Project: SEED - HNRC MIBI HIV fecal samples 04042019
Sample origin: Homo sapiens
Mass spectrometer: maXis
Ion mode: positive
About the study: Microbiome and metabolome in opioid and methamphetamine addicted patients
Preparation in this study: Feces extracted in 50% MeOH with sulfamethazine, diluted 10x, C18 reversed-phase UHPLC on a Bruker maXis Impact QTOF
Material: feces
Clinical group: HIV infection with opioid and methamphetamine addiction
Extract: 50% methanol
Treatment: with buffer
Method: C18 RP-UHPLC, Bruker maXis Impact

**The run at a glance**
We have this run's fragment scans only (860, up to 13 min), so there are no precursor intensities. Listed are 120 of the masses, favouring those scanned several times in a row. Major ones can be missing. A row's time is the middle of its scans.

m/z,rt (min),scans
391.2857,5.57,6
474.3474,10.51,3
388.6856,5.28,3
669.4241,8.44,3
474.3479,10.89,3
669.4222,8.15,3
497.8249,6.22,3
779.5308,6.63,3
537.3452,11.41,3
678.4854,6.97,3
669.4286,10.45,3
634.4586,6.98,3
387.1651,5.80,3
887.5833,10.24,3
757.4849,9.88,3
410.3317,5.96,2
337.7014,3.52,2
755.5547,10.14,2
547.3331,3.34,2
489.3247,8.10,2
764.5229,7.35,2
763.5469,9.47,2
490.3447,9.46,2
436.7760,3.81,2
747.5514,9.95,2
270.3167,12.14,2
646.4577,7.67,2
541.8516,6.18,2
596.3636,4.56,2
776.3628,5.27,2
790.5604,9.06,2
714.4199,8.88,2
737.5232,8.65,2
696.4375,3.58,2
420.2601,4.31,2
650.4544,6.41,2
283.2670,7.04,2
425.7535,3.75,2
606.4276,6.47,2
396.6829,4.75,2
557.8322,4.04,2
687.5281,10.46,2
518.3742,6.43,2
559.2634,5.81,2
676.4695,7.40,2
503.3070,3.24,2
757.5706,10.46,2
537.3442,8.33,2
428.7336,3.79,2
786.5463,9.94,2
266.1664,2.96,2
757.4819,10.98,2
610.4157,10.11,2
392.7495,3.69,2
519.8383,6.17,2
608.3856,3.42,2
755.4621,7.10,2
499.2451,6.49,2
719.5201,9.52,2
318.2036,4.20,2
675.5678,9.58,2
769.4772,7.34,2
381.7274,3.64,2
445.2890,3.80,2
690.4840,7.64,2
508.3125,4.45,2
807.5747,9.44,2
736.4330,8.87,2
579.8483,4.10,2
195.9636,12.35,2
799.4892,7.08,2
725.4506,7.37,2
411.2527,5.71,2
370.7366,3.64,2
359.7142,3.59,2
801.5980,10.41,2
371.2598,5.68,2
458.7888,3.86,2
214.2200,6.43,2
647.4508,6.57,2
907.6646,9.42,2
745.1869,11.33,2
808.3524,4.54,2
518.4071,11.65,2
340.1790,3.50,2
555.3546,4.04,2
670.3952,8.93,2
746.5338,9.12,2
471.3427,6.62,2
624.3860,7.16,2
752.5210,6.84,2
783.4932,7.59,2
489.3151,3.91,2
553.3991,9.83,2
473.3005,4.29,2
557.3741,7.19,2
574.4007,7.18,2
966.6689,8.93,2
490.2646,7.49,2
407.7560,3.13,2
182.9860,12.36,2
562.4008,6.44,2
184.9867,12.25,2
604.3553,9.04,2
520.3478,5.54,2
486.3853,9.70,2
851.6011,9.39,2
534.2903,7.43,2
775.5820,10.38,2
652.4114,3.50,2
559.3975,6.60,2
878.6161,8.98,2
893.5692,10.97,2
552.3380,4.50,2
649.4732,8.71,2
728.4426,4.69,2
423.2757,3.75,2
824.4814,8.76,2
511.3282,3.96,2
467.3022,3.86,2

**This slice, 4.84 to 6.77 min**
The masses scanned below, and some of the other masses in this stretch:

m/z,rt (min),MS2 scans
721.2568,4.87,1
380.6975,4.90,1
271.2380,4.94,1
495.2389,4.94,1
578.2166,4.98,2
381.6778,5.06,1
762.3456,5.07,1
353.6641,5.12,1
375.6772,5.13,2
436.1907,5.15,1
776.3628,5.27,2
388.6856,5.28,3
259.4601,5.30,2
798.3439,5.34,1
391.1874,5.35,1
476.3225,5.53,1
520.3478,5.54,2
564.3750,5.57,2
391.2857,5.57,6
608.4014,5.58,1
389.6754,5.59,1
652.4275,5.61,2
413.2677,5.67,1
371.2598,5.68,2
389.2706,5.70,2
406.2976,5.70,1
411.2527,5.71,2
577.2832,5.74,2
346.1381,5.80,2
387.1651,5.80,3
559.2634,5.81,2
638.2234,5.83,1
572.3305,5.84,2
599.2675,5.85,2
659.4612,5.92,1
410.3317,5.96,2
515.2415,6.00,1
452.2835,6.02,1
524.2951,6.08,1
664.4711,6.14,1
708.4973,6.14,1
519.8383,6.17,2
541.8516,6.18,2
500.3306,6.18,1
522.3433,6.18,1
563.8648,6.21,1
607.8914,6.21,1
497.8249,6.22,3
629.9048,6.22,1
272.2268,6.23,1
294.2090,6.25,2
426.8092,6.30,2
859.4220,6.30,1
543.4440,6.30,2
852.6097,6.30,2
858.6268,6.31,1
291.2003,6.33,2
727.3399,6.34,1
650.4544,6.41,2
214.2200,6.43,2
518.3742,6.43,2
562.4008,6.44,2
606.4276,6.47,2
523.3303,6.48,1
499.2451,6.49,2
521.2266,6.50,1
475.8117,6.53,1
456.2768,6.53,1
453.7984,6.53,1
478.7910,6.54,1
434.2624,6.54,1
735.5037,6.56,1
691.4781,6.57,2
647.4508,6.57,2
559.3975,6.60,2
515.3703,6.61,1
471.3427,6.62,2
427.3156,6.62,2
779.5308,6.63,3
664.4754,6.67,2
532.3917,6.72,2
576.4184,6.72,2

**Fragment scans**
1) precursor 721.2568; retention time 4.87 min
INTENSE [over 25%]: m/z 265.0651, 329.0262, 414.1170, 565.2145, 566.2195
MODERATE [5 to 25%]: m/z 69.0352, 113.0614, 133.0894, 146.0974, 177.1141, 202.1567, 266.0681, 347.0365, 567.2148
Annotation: Fragments with one fitting formula: 69.0352 C4H5O+. Formula: undetermined. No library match.

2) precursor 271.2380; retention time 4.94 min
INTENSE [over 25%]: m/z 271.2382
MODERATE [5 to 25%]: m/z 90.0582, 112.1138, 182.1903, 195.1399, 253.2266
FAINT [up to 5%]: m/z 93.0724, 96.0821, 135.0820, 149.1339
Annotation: Tentative composition C15H31N2O2+. A better scan would help confirm this.

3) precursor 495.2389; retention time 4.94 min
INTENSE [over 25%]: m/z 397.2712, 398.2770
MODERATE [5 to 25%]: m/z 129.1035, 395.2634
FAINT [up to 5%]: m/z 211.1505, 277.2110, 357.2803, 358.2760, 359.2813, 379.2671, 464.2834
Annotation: Likely formula C24H40O7S ([M+Na]+, ion C24H40NaO7S+). Likely class: Steroids and steroid derivatives.
Possible structures for C24H40O7S [M+Na]+ (probability): CC(CCC(=O)O)C1CCC2C3CCC4CC(OS(=O)(=O)O)CCC4(C)C3CC(O)C12C 10%; deoxycholic acid 12-sulfate, CC(CCC(=O)O)C1CCC2C3CCC4CC(O)CCC4(C)C3CC(OS(=O)(=O)O)C12C 5%; Ursodeoxycholic acid 3-sulfate, CC(CCC(=O)O)C1CCC2C3C(O)CC4CC(OS(=O)(=O)O)CCC4(C)C3CCC12C 4%; none of these 81%
Peaks: 397.2712 = C24H38NaO3+ (H2O4S lost); 359.2813 = C20H39O5+; 357.2803 = C22H38NaO2+

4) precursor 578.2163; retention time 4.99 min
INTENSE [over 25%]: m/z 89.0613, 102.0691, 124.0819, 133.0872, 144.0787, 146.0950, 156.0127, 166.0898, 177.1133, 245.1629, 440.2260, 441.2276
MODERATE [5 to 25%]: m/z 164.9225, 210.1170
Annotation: Fragments with one fitting formula: 89.0613 C4H9O2+. Formula: undetermined. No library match.

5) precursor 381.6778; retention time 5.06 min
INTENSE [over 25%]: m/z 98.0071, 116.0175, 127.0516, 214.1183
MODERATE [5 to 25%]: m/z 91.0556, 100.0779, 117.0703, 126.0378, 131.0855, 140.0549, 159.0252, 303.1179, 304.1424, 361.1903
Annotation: Fragments with one fitting formula: 100.0779 C5H10NO+, 91.0556 C7H7+. Formula: undetermined. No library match.

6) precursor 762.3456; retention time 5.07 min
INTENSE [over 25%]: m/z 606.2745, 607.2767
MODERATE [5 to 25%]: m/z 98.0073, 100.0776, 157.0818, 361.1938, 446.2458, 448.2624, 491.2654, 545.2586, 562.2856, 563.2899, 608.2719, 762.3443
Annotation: Likely formula C39H51N7O5S2 ([M+H]+, ion C39H52N7O5S2+). Likely class: Carboxylic acids and derivatives.
Possible structures for C39H51N7O5S2 [M+H]+ (probability): CC(C)c1nc(CNC(=O)NC(CCN2CCOCC2)C(=O)NC(CCC(Cc2ccccc2)NC(=O)OCc2cncs2)Cc2ccccc2)cs1 (in silico) 12%; CCc1nc(CN(C)C(=O)NC(CCN2CCOCC2)C(=O)NC(CCC(Cc2ccccc2)NC(=O)OCc2cncs2)Cc2ccccc2)cs1 (in silico) 7%; none of these 81%
Peaks: 762.3443 = C39H52N7O5S2+ (precursor); 157.0818 = C7H13N2S+; 100.0776 = C5H10NO+; 98.0073 = C4H4NS+

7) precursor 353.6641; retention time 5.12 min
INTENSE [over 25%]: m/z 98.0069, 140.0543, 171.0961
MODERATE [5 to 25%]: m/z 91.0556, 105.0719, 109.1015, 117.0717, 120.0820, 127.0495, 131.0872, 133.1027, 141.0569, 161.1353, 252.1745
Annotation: Fragments with one fitting formula: 131.0872 C10H11+, 120.0820 C8H10N+, 91.0556 C7H7+. Formula: undetermined. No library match.

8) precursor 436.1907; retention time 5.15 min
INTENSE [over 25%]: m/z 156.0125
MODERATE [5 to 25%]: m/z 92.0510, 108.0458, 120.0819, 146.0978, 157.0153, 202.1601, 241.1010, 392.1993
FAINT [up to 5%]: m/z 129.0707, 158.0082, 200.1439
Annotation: [M+H]+ of C21H29N3O5S, probably CC(C)CN(CC(O)C(Cc1ccccc1)NC(=O)O)S(=O)(=O)c1ccc(N)cc1. Likely class: Benzene and substituted derivatives.
Possible structures for C21H29N3O5S [M+H]+ (probability): CC(C)CN(CC(O)C(Cc1ccccc1)NC(=O)O)S(=O)(=O)c1ccc(N)cc1 74%; none of these 26%
Peaks: 392.1993 = C20H30N3O3S+ (CO2 lost); 202.1601 = C14H20N+; 156.0125 = C6H6NO2S+ (*S(=O)(=O)c1ccc(N)cc1); 146.0978 = C10H12N+; 120.0819 = C8H10N+; 108.0458 = C6H6NO+; 92.0510 = C6H6N+ (*c1ccc(N)cc1)

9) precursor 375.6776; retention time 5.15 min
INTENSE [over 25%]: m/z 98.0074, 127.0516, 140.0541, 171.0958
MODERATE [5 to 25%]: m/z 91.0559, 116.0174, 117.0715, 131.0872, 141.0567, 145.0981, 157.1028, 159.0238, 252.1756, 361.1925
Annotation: Fragments with one fitting formula: 157.1028 C12H13+, 131.0872 C10H11+, 117.0715 C9H9+. Formula: undetermined. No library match.

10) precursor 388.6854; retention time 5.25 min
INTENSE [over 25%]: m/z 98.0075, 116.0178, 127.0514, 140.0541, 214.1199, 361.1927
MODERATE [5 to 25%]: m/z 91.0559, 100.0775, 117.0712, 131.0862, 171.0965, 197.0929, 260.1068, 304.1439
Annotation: Fragments with one fitting formula: 117.0712 C9H9+. Formula: undetermined. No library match.

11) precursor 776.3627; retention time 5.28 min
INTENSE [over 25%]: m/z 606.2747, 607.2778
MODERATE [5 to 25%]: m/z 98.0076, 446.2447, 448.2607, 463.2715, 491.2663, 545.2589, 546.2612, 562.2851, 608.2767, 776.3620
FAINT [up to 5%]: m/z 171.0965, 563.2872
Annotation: Cobicistat, CC(C)c1nc(CN(C)C(=O)NC(CCN2CCOCC2)C(=O)NC(CCC(Cc2ccccc2)NC(=O)OCc2cncs2)Cc2ccccc2)cs1; C40H53N7O5S2, [M+H]+. No standard was run.
Possible structures for C40H53N7O5S2 [M+H]+ (probability): Cobicistat, CC(C)c1nc(CN(C)C(=O)NC(CCN2CCOCC2)C(=O)NC(CCC(Cc2ccccc2)NC(=O)OCc2cncs2)Cc2ccccc2)cs1 93%; none of these 7%
Peaks: 776.3620 = C40H54N7O5S2+ (precursor); 171.0965 = C8H15N2S+ (*N(C)Cc1csc(C(C)C)n1); 98.0076 = C4H4NS+ (*Cc1cncs1)

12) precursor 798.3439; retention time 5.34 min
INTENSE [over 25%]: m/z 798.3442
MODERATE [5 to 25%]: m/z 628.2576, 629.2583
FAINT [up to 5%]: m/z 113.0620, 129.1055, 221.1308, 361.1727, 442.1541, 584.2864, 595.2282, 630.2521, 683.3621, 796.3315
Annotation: Comes out with scan 11, and together they fit one molecule, C40H53N7O5S2, as [M+H]+ there and [M+Na]+ here. [M+Na]+ of C40H53N7O5S2, probably Cobicistat, CC(C)c1nc(CN(C)C(=O)NC(CCN2CCOCC2)C(=O)NC(CCC(Cc2ccccc2)NC(=O)OCc2cncs2)Cc2ccccc2)cs1.
Possible structures for C40H53N7O5S2 [M+Na]+ (probability): Cobicistat, CC(C)c1nc(CN(C)C(=O)NC(CCN2CCOCC2)C(=O)NC(CCC(Cc2ccccc2)NC(=O)OCc2cncs2)Cc2ccccc2)cs1 87%; none of these 13%
Peaks: 798.3442 = C40H53N7NaO5S2+ (precursor); 113.0620 = C6H9O2+

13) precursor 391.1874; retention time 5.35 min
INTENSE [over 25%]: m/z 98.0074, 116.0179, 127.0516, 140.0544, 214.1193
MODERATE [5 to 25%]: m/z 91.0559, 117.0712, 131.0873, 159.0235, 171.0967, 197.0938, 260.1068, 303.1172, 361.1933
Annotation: Fragments with one fitting formula: 131.0873 C10H11+, 117.0712 C9H9+. Formula: undetermined. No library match.

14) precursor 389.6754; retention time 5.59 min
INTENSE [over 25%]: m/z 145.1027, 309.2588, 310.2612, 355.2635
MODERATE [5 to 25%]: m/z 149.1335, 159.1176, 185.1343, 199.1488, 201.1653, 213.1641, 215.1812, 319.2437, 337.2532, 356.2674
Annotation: Fragments with one fitting formula: 145.1027 C11H13+. Formula: undetermined. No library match.

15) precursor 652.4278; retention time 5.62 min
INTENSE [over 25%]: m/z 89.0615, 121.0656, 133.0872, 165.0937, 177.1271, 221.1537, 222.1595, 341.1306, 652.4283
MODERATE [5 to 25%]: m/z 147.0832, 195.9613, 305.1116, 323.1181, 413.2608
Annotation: Tentative composition C32H62NO12+.
Peaks: 652.4283 = C32H62NO12+ (precursor); 305.1116 = C9H21O11+; 221.1537 = C14H21O2+; 177.1271 = C12H17O+; 165.0937 = C10H13O2+; 121.0656 = C8H9O+; 89.0615 = C4H9O2+

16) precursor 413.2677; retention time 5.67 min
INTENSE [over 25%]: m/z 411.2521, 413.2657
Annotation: Tentative composition C24H38NaO4+. A better scan would help confirm this.

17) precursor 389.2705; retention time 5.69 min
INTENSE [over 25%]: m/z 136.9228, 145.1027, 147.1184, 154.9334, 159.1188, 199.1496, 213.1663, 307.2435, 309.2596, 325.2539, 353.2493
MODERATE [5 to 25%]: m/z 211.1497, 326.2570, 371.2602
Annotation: Tentative composition C24H37O4+. A better scan would help confirm this.
Peaks: 371.2602 = C24H35O3+ (H2O lost); 353.2493 = C24H33O2+ (2 H2O lost); 325.2539 = C23H33O+ (CH2O2 + H2O lost); 309.2596 = C23H33+ (CH4O4 lost); 307.2435 = C23H31+; 213.1663 = C16H21+; 211.1497 = C16H19+; 199.1496 = C15H19+; 159.1188 = C12H15+; 147.1184 = C11H15+; 145.1027 = C11H13+

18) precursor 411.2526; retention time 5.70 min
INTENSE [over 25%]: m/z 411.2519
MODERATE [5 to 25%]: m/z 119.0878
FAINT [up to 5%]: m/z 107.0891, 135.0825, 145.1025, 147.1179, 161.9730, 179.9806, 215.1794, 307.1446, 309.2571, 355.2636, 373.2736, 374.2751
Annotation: [M+Na]+ of C24H36O4; best candidate, uncertain: 3,12-Diketocholanic acid, CC(CCC(=O)O)C1CCC2C3CCC4CC(=O)CCC4(C)C3CC(=O)C12C.
Possible structures for C24H36O4 [M+Na]+ (probability): 3,12-Diketocholanic acid, CC(CCC(=O)O)C1CCC2C3CCC4CC(=O)CCC4(C)C3CC(=O)C12C 55%; 3,7-Diketocholanic acid, CC(CCC(=O)O)C1CCC2C3C(=O)CC4CC(=O)CCC4(C)C3CCC12C 11%; 3,6-Diketocholanic acid, CC(CCC(=O)O)C1CCC2C3CC(=O)C4CC(=O)CCC4(C)C3CCC12C 9%; none of these 25%
Peaks: 411.2519 = C24H36NaO4+ (precursor); 147.1179 = C11H15+; 145.1025 = C11H13+; 135.0825 = C9H11O+; 119.0878 = C9H11+

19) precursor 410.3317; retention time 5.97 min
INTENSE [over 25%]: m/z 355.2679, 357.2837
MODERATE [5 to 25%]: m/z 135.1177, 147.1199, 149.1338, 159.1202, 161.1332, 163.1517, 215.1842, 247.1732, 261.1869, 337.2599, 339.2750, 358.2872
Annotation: The ion is C24H44NO4+. A better scan would help confirm this.

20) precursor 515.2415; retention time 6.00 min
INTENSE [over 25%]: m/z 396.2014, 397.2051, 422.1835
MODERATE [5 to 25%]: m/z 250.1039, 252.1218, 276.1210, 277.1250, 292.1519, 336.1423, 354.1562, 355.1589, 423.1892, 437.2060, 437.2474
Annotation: [M+H]+ of C31H31FN2O4; best candidate, uncertain: CC(C)c1c(C(=O)Nc2ccccc2)c(-c2ccccc2)c(-c2ccc(F)cc2)n1CCC(O)CC(=O)O.
Possible structures for C31H31FN2O4 [M+H]+ (probability): CC(C)c1c(C(=O)Nc2ccccc2)c(-c2ccccc2)c(-c2ccc(F)cc2)n1CCC(O)CC(=O)O 69%; none of these 31%
Peaks: 437.2060 = C29H26FN2O+ (C2H6O3 lost); 292.1519 = C20H19FN+; 276.1210 = C19H15FN+; 252.1218 = C17H15FN+; 250.1039 = C17H13FN+

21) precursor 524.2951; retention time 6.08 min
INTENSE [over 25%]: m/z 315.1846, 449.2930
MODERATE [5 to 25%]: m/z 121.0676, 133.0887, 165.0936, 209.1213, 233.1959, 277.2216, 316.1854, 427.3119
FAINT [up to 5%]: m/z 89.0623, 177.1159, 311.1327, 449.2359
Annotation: Likely formula C24H42O9S ([M+NH4]+, ion C24H46NO9S+). A better scan would help confirm this.
Possible structures for C24H42O9S [M+NH4]+ (probability): CC(C)(C)CC(C)(C)c1ccc(OCCOCCOCCOCCOCCOS(=O)(=O)O)cc1 (in silico) 15%; none of these 85%
Peaks: 449.2930 = C23H45O6S+ (CHNO3 lost); 427.3119 = C24H43O6+ (H3NO3S lost); 315.1846 = C16H27O6+; 277.2216 = C15H33O2S+; 233.1959 = C13H29OS+; 209.1213 = C9H21O3S+; 165.0936 = C10H13O2+; 121.0676 = C5H13OS+

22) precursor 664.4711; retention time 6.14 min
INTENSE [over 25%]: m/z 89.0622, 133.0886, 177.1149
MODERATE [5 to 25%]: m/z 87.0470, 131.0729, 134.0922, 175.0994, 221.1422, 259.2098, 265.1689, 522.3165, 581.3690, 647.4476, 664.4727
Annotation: Tentative composition C34H66NO11+.
Peaks: 664.4727 = C34H66NO11+ (precursor); 647.4476 = C34H63O11+ (NH3 lost); 259.2098 = C18H27O+; 177.1149 = C8H17O4+; 175.0994 = C8H15O4+

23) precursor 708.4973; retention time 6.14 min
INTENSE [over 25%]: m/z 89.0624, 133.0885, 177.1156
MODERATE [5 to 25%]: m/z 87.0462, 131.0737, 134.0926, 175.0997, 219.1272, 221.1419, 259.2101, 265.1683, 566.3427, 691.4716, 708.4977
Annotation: The ion is C36H70NO12+.
Peaks: 708.4977 = C36H70NO12+ (precursor); 691.4716 = C36H67O12+ (NH3 lost); 265.1683 = C12H25O6+; 259.2101 = C18H27O+; 87.0462 = C4H7O2+

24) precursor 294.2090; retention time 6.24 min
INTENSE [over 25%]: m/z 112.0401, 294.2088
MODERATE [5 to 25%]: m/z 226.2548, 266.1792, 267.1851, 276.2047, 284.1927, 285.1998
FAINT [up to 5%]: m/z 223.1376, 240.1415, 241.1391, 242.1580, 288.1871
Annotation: Mass differences fit C2H4 to 266.1792. Tentative formulas, best first: C17H28NO3+ 0.37. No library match.

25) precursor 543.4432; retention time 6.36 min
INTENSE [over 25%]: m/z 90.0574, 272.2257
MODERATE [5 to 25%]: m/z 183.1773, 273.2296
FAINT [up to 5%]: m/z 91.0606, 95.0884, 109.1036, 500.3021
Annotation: Tentative composition C30H59N2O6+. A better scan would help confirm this.

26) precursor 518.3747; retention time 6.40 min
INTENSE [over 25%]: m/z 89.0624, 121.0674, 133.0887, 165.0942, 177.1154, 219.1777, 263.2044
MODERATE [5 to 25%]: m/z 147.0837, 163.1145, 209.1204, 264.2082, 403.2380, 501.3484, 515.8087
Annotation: Tentative composition C27H52NO8+. Likely class: Benzene and substituted derivatives. A better scan would help confirm this.
Peaks: 501.3484 = C27H49O8+ (NH3 lost); 403.2380 = C20H35O8+; 263.2044 = C17H27O2+; 219.1777 = C15H23O+; 209.1204 = C12H17O3+; 163.1145 = C11H15O+

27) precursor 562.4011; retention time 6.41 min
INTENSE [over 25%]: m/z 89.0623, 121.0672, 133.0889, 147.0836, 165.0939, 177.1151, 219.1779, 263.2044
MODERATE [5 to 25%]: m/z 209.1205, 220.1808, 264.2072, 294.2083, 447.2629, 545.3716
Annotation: Tentative composition C29H56NO9+. A better scan would help confirm this.
Peaks: 545.3716 = C29H53O9+ (NH3 lost); 447.2629 = C22H39O9+; 294.2083 = C17H28NO3+; 263.2044 = C17H27O2+; 219.1779 = C15H23O+; 209.1205 = C12H17O3+; 177.1151 = C8H17O4+; 121.0672 = C8H9O+

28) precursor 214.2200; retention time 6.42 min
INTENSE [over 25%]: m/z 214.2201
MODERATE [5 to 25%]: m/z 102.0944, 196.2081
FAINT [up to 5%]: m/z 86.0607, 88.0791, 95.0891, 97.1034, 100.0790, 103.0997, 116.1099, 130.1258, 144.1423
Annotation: Fragments with one fitting formula: 97.1034 C7H13+. Formula: undetermined. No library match.

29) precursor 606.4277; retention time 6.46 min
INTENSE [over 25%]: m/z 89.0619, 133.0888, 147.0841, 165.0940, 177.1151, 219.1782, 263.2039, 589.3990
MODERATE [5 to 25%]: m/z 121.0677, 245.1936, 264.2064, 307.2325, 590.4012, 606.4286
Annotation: The ion is C31H60NO10+. A better scan would help confirm this.
Peaks: 606.4286 = C31H60NO10+ (precursor); 589.3990 = C31H57O10+ (NH3 lost); 263.2039 = C17H27O2+; 245.1936 = C17H25O+; 177.1151 = C8H17O4+; 89.0619 = C4H9O2+

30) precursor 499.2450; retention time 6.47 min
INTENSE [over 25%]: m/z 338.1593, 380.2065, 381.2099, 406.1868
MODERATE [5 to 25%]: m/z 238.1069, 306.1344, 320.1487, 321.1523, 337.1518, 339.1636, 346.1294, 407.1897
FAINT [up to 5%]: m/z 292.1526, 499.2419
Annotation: [M+H]+ of C31H31FN2O3; best candidate, uncertain: CC(C)c1c(C(=O)Nc2ccccc2)c(-c2ccccc2)c(-c2ccc(F)cc2)n1CCCCC(=O)O. A better scan would help confirm this.
Possible structures for C31H31FN2O3 [M+H]+ (probability): CC(C)c1c(C(=O)Nc2ccccc2)c(-c2ccccc2)c(-c2ccc(F)cc2)n1CCCCC(=O)O 55%; none of these 45%
Peaks: 499.2419 = C31H32FN2O3+ (precursor); 346.1294 = C22H17FNO2+; 292.1526 = C20H19FN+

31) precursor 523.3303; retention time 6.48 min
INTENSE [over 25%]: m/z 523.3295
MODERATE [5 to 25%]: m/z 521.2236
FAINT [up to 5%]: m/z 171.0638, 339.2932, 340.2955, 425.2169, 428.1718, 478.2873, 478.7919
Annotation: The ion is C27H48NaO8+. This ion alone may not settle the call.

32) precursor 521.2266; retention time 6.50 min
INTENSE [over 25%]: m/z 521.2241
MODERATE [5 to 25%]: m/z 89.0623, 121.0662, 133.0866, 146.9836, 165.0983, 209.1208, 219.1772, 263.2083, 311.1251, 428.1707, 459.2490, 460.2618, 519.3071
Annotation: Appears at about the same time as scan 30, and the two masses fit one molecule, C31H31FN2O3, as [M+H]+ there and [M+Na]+ here. So this ion is probably C31H31FN2NaO3+.

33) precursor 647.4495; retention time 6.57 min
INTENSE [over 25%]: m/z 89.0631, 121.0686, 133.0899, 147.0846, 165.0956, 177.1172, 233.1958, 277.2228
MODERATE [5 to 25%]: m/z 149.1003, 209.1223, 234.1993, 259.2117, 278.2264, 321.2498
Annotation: Tentative composition C33H63N2O10+. This ion alone may not settle the call.

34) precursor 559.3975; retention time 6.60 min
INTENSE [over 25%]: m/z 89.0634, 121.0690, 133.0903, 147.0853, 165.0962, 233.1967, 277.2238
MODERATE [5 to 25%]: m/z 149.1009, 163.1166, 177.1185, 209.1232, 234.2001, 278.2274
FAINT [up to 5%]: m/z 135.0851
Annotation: Tentative composition C29H55N2O8+. This ion alone may not settle the call.

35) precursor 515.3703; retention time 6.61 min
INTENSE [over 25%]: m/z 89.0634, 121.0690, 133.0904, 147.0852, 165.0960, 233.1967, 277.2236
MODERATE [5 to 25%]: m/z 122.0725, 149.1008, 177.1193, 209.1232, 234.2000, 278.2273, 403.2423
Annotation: Tentative composition C27H51N2O7+. This ion alone may not settle the call.

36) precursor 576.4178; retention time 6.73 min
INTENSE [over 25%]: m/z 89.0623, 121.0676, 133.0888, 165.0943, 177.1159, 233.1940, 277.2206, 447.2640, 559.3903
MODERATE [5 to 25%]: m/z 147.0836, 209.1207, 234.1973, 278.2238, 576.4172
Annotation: Tentative composition C30H58NO9+. A better scan would help confirm this.
Peaks: 576.4172 = C30H58NO9+ (precursor); 559.3903 = C30H55O9+ (NH3 lost); 447.2640 = C22H39O9+; 277.2206 = C18H29O2+; 233.1940 = C16H25O+

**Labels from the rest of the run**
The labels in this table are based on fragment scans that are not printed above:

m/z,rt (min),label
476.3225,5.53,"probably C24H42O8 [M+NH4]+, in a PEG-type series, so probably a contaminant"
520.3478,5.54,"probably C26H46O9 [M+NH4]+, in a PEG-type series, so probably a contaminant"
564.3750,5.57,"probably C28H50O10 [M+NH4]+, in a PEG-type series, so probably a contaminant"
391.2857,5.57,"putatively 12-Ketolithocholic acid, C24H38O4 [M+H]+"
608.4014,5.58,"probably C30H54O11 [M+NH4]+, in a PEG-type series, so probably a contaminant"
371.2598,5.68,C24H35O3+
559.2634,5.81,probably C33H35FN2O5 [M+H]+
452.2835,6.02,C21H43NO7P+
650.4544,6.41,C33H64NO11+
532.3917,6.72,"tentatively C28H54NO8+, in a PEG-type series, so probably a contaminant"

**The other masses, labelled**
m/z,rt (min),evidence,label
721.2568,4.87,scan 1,unlabelled
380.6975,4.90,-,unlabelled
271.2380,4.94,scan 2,tentatively C15H31N2O2+
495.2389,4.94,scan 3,probably C24H40O7S [M+Na]+
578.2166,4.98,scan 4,unlabelled
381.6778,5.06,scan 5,unlabelled
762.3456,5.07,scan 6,probably C39H51N7O5S2 [M+H]+
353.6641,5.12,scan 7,unlabelled
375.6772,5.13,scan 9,unlabelled
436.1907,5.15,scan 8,"likely CC(C)CN(CC(O)C(Cc1ccccc1)NC(=O)O)S(=O)(=O)c1ccc(N)cc1, C21H29N3O5S [M+H]+"
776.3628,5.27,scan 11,"Cobicistat, C40H53N7O5S2 [M+H]+"
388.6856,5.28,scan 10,unlabelled
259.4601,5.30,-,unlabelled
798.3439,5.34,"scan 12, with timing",probably [M+Na]+ of the molecule that gives 776.3628 (Cobicistat)
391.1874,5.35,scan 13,unlabelled
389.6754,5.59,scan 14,unlabelled
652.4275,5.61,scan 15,"tentatively C32H62NO12+, in a PEG-type series, so probably a contaminant"
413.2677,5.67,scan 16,tentatively C24H38NaO4+
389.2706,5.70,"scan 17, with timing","probably [M+H]+ of the molecule that gives 411.2527 (tentatively 3,12-Diketocholanic acid)"
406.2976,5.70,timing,"probably [M+NH4]+ of the molecule that gives 411.2527 (tentatively 3,12-Diketocholanic acid)"
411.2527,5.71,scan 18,"tentatively 3,12-Diketocholanic acid, C24H36O4 [M+Na]+"
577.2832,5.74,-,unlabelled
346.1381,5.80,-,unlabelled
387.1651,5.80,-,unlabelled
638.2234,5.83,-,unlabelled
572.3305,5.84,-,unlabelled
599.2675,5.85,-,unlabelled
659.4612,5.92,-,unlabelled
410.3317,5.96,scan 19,probably C24H44NO4+
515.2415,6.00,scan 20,"tentatively CC(C)c1c(C(=O)Nc2ccccc2)c(-c2ccccc2)c(-c2ccc(F)cc2)n1CCC(O)CC(=O)O, C31H31FN2O4 [M+H]+"
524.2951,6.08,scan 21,probably C24H42O9S [M+NH4]+
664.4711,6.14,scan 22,tentatively C34H66NO11+
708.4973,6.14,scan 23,C36H70NO12+
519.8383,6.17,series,"probably an ethoxylated polymer, in a series with steps of C2H4O"
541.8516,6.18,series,"probably an ethoxylated polymer, in a series with steps of C2H4O"
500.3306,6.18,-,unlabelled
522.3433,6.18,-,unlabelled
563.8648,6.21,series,"probably an ethoxylated polymer, in a series with steps of C2H4O"
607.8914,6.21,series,"probably an ethoxylated polymer, in a series with steps of C2H4O"
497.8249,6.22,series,"probably an ethoxylated polymer, in a series with steps of C2H4O"
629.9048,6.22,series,"probably an ethoxylated polymer, in a series with steps of C2H4O"
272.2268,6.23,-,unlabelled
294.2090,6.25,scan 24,unlabelled
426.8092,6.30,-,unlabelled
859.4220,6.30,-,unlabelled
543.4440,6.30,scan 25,tentatively C30H59N2O6+
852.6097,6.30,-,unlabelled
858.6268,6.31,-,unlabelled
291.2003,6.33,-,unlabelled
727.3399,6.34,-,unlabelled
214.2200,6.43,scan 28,unlabelled
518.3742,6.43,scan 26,tentatively C27H52NO8+
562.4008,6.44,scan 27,tentatively C29H56NO9+
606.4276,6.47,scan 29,probably C31H60NO10+
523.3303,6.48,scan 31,probably C27H48NaO8+
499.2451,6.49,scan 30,"tentatively CC(C)c1c(C(=O)Nc2ccccc2)c(-c2ccccc2)c(-c2ccc(F)cc2)n1CCCCC(=O)O, C31H31FN2O3 [M+H]+"
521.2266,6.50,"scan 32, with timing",probably [M+Na]+ of the molecule that gives 499.2451 (C31H31FN2O3)
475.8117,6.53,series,"probably an ethoxylated polymer, in a series with steps of C2H4O"
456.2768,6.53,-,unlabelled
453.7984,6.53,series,"probably an ethoxylated polymer, in a series with steps of C2H4O"
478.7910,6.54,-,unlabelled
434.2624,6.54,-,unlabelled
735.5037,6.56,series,"probably an ethoxylated polymer, in a series with steps of C2H4O"
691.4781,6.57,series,"probably an ethoxylated polymer, in a series with steps of C2H4O"
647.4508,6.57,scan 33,tentatively C33H63N2O10+
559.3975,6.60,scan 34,tentatively C29H55N2O8+
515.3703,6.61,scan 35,tentatively C27H51N2O7+
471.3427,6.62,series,"probably an ethoxylated polymer, in a series with steps of C2H4O"
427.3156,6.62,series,"probably an ethoxylated polymer, in a series with steps of C2H4O"
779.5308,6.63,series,"probably an ethoxylated polymer, in a series with steps of C2H4O"
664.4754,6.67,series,"probably an ethoxylated polymer, in a series with steps of C2H4O"
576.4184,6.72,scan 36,"tentatively C30H58NO9+, in a PEG-type series, so probably a contaminant"

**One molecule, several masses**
- At 5.27 min, 2 masses probably come from one molecule, Cobicistat (C40H53N7O5S2): 776.3628 [M+H]+ and 798.3439 [M+Na]+.
- At 5.71 min, 3 masses probably come from one molecule, tentatively 3,12-Diketocholanic acid (C24H36O4): 411.2527 [M+Na]+, 389.2706 [M+H]+ and 406.2976 [M+NH4]+.
- At 6.49 min, 2 masses probably come from one molecule, tentatively CC(C)c1c(C(=O)Nc2ccccc2)c(-c2ccccc2)c(-c2ccc(F)cc2)n1CCCCC(=O)O (C31H31FN2O3): 499.2451 [M+H]+ and 521.2266 [M+Na]+.